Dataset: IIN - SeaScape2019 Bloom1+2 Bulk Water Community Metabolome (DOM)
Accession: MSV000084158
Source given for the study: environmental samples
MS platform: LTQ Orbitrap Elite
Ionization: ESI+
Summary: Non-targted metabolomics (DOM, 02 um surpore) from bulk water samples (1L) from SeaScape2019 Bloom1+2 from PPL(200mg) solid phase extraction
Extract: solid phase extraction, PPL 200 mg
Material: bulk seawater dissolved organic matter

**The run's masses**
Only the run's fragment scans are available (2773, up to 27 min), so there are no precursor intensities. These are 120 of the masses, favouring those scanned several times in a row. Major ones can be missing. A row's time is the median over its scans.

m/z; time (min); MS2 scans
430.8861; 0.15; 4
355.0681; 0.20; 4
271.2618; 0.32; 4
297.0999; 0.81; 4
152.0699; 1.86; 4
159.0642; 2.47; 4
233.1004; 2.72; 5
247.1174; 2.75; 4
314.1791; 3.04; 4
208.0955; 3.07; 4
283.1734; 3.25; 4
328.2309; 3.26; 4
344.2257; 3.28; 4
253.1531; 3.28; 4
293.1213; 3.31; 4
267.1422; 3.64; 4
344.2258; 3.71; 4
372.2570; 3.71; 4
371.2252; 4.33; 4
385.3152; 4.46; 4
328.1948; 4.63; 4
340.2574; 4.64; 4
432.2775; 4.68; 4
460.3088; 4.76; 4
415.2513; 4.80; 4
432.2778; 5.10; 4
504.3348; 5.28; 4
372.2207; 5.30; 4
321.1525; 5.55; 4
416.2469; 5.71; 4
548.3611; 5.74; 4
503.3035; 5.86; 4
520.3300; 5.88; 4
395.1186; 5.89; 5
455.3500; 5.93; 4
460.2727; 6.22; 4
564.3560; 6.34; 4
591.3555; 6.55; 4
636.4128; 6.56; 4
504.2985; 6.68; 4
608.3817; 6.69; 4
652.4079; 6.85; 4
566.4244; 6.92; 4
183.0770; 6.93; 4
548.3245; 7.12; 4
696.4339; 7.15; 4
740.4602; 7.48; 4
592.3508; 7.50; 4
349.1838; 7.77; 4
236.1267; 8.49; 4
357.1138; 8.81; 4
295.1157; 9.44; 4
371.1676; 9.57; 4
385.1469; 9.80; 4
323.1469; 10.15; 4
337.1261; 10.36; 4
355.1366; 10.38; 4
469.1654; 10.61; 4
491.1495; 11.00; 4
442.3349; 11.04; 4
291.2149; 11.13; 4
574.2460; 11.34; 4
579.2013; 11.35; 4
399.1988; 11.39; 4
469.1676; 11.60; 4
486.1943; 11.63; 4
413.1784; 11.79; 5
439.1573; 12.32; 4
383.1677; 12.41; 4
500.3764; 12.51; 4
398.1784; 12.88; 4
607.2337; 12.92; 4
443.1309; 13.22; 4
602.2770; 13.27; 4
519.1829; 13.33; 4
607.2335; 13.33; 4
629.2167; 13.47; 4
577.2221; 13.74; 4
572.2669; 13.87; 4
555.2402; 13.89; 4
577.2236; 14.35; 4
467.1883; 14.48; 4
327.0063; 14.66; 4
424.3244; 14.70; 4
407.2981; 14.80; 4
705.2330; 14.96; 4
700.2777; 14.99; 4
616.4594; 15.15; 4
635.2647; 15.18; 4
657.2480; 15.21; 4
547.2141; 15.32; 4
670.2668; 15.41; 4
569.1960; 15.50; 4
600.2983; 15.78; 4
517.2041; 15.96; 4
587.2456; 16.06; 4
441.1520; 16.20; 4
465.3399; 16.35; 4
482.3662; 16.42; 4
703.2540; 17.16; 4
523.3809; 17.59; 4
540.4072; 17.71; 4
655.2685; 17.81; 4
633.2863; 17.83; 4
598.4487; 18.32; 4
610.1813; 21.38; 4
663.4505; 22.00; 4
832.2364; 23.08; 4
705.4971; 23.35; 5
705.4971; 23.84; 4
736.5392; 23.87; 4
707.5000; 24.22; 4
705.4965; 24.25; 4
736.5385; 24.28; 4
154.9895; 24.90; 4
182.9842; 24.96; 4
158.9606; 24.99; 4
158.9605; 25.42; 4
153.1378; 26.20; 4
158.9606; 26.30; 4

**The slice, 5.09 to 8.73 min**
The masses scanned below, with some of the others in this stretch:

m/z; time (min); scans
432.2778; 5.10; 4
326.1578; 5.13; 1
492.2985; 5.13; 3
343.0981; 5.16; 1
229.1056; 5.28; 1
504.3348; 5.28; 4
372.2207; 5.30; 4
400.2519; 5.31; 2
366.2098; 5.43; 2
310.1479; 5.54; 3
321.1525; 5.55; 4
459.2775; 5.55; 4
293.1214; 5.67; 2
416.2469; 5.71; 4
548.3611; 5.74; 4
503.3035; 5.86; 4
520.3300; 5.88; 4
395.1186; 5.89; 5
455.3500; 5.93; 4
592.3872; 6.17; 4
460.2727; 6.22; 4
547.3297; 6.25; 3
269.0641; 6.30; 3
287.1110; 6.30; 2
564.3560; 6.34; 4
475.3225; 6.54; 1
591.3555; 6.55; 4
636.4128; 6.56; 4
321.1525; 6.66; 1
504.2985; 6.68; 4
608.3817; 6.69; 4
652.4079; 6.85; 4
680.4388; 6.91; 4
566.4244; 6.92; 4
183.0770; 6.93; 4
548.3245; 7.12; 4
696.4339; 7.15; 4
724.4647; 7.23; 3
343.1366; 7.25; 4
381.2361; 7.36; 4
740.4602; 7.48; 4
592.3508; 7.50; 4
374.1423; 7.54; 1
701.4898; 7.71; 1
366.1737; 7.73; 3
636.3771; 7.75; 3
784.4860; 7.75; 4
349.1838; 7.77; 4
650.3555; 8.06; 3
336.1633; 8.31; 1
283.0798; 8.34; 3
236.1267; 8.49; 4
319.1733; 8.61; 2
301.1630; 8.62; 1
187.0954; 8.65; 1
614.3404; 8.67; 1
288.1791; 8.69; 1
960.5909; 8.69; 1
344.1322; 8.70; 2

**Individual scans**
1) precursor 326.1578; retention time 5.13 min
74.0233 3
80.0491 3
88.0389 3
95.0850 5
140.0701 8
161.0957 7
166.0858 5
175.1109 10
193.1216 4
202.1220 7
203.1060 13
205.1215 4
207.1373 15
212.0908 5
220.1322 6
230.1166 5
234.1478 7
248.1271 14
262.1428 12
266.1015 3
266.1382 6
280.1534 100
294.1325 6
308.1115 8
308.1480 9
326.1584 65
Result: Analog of 3-Pyrrolidineacetic acid, 2-carboxy-4-[(1Z,3E,5R)-5-carboxy-1-methyl-1,3-hexadien-1-yl]-, (2S,3S,4S)- (CC(=CC=CC(C)C(=O)O)C1CNC(C(=O)O)C1CC(=O)O); mass difference +14.0157, +CH2. (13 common, 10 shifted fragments) That gives C16H23NO6 ([M+H]+). Treat the relationship as a lead only.

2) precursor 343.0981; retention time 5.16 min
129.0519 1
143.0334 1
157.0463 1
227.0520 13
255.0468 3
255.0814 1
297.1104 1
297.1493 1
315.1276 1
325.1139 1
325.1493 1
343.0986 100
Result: Ion C13H20NaO9+, likely [M+Na]+ of C13H20O9; structure open. Confidence 0.85.

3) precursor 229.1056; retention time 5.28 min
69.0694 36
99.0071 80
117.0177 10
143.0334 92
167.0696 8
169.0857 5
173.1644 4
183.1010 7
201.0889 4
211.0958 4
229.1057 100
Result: Ion formula C11H17O5+; adduct and structure open. Confidence 0.96.

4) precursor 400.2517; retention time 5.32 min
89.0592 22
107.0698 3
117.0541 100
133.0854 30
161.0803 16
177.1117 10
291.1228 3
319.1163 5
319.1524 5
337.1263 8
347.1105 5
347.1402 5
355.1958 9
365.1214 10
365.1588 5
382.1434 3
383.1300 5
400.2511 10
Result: Ion C17H38NO9+, likely [M+NH4]+ of C17H34O9; structure open. Confidence 0.95.
Candidates for C17H34O9 [M+NH4]+, with the chance of each: CCOC(=O)CCOCCOCCOCCOCCOCCOCCO, p=19% | CCOCCOCCOCCOCCOCCOCCOCC(=O)OC, p=5% | none of these, p=76%

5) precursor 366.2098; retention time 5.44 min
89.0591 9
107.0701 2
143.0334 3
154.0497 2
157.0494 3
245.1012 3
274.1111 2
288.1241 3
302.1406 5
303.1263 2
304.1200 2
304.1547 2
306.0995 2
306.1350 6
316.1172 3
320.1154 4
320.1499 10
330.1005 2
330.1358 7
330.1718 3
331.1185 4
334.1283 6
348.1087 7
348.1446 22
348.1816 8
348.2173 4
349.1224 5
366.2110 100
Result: Small ions: 157.0494 C7H9O4+, 154.0497 C7H8NO3+, 143.0334 C6H7O4+, 107.0701 C4H11O3+, 89.0591 C4H9O2+.

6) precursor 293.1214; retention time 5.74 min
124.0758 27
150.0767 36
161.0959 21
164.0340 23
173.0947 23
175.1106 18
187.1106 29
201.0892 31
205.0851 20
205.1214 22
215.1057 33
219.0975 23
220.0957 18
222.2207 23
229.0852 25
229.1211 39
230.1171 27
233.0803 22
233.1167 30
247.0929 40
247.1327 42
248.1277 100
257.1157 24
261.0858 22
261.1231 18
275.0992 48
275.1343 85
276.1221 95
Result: Ion formula C12H21O8+; adduct and structure open. This ion alone may not settle the call.

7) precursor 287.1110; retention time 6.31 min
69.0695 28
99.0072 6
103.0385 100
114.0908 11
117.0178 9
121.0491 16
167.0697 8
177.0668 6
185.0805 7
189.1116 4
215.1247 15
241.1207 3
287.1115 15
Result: Small ions: 121.0491 C4H9O4+, 117.0178 C4H5O4+, 114.0908 C6H12NO+, 103.0385 C4H7O3+, 69.0695 C5H9+.

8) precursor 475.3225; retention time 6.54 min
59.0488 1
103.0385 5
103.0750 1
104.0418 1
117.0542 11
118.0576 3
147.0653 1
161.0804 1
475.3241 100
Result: [M+Na]+ of C24H44N4O4; best candidate, uncertain: O=C1CCCCC(=O)NCCCCCCNC(=O)CCCCC(=O)NCCCCCCN1. This ion alone may not settle the call. Confidence 0.59.

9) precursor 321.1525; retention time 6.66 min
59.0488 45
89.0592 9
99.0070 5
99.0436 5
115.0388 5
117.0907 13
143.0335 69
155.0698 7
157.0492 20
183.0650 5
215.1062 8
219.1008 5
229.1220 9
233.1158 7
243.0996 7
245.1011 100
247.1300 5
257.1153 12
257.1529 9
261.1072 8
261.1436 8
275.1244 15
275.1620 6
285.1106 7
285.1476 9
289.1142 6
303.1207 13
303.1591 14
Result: Tentatively bis[2-(2-methoxyethoxy)ethyl] (Z)-but-2-enedioate, COCCOCCOC(=O)C=CC(=O)OCCOCCOC or a related isomer (C14H24O8, [M+H]+). Confidence 0.50.
Candidates for C14H24O8 [M+H]+, with the chance of each: bis[2-(2-methoxyethoxy)ethyl] (Z)-but-2-enedioate, COCCOCCOC(=O)C=CC(=O)OCCOCCOC, p=16% | none of these, p=84%

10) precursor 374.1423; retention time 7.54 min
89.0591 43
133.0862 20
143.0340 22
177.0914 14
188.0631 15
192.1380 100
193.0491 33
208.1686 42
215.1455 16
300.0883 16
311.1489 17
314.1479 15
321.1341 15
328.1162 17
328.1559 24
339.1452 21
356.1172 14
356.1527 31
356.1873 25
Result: Ion formula probably C16H24NO9+. This ion alone may not settle the call. Confidence 0.87.

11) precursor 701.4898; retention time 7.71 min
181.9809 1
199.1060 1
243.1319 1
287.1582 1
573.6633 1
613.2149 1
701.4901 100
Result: [M+Na]+ of C36H66N6O6; best candidate, uncertain: O=C1CCCCCNC(=O)CCCCCNC(=O)CCCCCNC(=O)CCCCCNC(=O)CCCCCNC(=O)CCCCCN1. This ion alone may not settle the call. Confidence 0.55.

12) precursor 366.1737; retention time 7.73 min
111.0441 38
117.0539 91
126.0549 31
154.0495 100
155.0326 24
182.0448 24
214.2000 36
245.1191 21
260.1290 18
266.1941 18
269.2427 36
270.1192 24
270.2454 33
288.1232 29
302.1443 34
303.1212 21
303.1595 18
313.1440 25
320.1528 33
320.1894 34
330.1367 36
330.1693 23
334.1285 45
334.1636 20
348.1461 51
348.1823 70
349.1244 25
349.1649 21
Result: Ion formula probably C15H28NO9+. This ion alone may not settle the call.

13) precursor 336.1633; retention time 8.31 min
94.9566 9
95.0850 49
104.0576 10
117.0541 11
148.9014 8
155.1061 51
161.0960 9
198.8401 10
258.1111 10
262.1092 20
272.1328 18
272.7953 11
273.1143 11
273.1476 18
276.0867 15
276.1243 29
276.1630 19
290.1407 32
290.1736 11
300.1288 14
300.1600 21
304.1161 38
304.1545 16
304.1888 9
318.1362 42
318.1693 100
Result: Ion formula C14H26NO8+; adduct and structure open. This ion alone may not settle the call.

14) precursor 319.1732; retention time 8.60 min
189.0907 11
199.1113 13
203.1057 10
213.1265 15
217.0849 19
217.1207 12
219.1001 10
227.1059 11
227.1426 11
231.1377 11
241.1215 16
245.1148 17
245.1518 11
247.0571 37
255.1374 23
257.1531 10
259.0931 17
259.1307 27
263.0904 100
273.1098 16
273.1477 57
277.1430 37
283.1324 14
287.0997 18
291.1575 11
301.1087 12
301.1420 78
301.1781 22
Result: Ion formula probably C15H27O7+. This ion alone may not settle the call.

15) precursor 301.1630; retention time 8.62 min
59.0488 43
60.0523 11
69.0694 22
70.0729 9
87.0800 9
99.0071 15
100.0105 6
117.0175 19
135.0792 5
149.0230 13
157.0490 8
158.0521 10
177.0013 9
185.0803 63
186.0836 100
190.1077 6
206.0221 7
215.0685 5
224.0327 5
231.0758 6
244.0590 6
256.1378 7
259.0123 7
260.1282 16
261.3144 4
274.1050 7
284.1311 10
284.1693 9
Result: Ion formula probably C15H25O6+. A better scan would help confirm this. Confidence 0.84.

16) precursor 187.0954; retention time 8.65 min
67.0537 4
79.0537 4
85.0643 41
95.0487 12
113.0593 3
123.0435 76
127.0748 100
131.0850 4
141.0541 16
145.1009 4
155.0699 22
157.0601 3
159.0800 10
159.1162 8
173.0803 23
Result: Ion C9H15O4+, likely [M+H]+ of C9H14O4; structure open. Confidence 0.87.

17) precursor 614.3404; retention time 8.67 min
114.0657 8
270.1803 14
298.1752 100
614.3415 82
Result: Candidate ion formulas, none certain: C33H48N3O8+, score 0.69. Top candidate: [M+H]+ of C33H47N3O8. Small ions: 114.0657 C4H8N3O+.

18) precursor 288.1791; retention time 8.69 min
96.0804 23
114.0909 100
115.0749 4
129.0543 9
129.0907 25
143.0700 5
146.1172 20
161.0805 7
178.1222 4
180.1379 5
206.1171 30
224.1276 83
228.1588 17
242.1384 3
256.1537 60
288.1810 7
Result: Ion C14H26NO5+, likely [M+H]+ of C14H25NO5; structure open. Confidence 1.00. Class: Fatty Acyls.
Candidates for C14H25NO5 [M+H]+, with the chance of each: COC(=O)CCCCCNC(=O)CCCCCC(=O)O (in silico), p=10% | COC(=O)CCCCCNC(=O)CCCCC(=O)OC (in silico), p=5% | none of these, p=85%

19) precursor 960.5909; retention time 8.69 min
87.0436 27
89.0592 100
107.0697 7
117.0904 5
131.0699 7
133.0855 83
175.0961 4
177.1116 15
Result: Likely OCCOCCOCCOCCOCCOCCOCCOCCOCCOCCOCCOCCOCCOCCOCCOCCOCCOCCOCCOCCOCCO (C42H86O22, [M+NH4]+). Confidence 0.77. Class: Organooxygen compounds.
Candidates for C42H86O22 [M+NH4]+, with the chance of each: OCCOCCOCCOCCOCCOCCOCCOCCOCCOCCOCCOCCOCCOCCOCCOCCOCCOCCOCCOCCOCCO, p=77% | none of these, p=23%

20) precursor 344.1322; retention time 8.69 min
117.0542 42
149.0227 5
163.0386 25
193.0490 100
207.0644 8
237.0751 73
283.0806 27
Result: Ion C15H22NO8+, likely [M+NH4]+ of C15H18O8; structure open. Confidence 0.98.

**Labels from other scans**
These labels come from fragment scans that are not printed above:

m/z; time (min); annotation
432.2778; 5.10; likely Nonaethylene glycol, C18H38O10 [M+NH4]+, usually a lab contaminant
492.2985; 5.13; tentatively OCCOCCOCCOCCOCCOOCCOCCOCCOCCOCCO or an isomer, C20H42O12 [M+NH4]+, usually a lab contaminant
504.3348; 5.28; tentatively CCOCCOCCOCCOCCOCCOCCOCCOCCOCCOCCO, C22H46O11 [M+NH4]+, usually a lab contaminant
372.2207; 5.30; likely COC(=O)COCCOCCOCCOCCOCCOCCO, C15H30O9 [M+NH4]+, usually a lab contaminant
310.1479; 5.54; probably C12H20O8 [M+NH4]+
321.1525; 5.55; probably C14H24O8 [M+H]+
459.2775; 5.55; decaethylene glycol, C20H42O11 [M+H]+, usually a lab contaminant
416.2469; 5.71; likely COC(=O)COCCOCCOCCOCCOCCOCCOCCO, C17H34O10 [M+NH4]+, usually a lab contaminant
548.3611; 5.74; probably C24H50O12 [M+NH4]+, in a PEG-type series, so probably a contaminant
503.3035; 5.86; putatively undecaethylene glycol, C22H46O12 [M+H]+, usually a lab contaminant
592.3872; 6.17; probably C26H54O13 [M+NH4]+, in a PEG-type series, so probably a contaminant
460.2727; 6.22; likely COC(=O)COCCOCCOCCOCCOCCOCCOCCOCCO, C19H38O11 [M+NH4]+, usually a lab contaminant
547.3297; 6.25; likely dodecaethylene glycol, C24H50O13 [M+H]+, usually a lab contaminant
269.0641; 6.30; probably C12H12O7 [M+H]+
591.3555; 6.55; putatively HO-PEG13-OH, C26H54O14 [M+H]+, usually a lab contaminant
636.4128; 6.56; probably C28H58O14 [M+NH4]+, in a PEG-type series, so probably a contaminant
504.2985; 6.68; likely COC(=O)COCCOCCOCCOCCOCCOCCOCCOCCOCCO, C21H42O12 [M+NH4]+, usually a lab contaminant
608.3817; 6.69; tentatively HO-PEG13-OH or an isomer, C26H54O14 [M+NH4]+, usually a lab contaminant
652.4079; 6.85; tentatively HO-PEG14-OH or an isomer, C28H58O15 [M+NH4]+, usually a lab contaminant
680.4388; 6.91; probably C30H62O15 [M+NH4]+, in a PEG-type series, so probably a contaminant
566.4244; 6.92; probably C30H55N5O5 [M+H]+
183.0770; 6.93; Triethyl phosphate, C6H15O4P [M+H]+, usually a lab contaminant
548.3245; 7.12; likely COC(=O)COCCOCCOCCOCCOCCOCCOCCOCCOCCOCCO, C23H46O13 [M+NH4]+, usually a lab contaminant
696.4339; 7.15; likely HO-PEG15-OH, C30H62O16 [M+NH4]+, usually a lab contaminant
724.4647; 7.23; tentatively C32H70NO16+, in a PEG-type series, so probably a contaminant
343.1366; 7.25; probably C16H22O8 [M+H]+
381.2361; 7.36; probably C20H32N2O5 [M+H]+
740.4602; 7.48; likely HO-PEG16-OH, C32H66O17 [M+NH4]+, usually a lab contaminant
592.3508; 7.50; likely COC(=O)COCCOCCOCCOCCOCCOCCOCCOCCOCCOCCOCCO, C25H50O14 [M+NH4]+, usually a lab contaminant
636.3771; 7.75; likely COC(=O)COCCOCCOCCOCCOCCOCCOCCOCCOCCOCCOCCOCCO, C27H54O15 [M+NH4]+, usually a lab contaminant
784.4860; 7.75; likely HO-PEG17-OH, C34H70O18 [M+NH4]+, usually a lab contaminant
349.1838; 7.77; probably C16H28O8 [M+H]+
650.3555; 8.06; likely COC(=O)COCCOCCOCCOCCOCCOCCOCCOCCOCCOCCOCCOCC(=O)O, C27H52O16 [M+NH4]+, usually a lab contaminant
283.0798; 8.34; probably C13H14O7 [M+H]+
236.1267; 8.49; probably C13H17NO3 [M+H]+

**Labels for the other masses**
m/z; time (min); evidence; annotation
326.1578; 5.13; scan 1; probably C16H23NO6 [M+H]+
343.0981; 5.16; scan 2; probably C13H20O9 [M+Na]+
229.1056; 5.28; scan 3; C11H17O5+
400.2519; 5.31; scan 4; probably C17H34O9 [M+NH4]+, in a PEG-type series, so probably a contaminant
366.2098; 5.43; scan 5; unknown
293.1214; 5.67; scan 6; probably C12H21O8+
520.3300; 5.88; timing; probably [M+NH4]+ of the molecule that gives 503.3035 (putatively undecaethylene glycol), usually a lab contaminant
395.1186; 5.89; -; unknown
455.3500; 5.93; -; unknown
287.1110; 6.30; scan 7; unknown
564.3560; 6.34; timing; probably [M+NH4]+ of the molecule that gives 547.3297 (likely dodecaethylene glycol), usually a lab contaminant
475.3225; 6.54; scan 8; tentatively O=C1CCCCC(=O)NCCCCCCNC(=O)CCCCC(=O)NCCCCCCN1, C24H44N4O4 [M+Na]+, usually a lab contaminant
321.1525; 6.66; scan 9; tentatively bis[2-(2-methoxyethoxy)ethyl] (Z)-but-2-enedioate or an isomer, C14H24O8 [M+H]+
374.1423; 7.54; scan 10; tentatively C16H24NO9+
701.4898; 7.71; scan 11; tentatively O=C1CCCCCNC(=O)CCCCCNC(=O)CCCCCNC(=O)CCCCCNC(=O)CCCCCNC(=O)CCCCCN1, C36H66N6O6 [M+Na]+, usually a lab contaminant
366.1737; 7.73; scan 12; tentatively C15H28NO9+
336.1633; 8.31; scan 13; probably C14H26NO8+
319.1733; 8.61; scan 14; tentatively C15H27O7+
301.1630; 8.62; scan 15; tentatively C15H25O6+
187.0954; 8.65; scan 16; probably C9H14O4 [M+H]+
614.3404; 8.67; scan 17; unknown
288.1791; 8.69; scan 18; probably C14H25NO5 [M+H]+
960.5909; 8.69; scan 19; likely OCCOCCOCCOCCOCCOCCOCCOCCOCCOCCOCCOCCOCCOCCOCCOCCOCCOCCOCCOCCOCCO, C42H86O22 [M+NH4]+, usually a lab contaminant
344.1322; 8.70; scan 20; probably C15H18O8 [M+NH4]+

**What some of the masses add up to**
- At 5.86 min, 2 masses probably come from one molecule, putatively undecaethylene glycol (C22H46O12), usually a lab contaminant: 503.3035 [M+H]+ and 520.3300 [M+NH4]+.
- At 6.25 min, 2 masses probably come from one molecule, likely dodecaethylene glycol (C24H50O13), usually a lab contaminant: 547.3297 [M+H]+ and 564.3560 [M+NH4]+.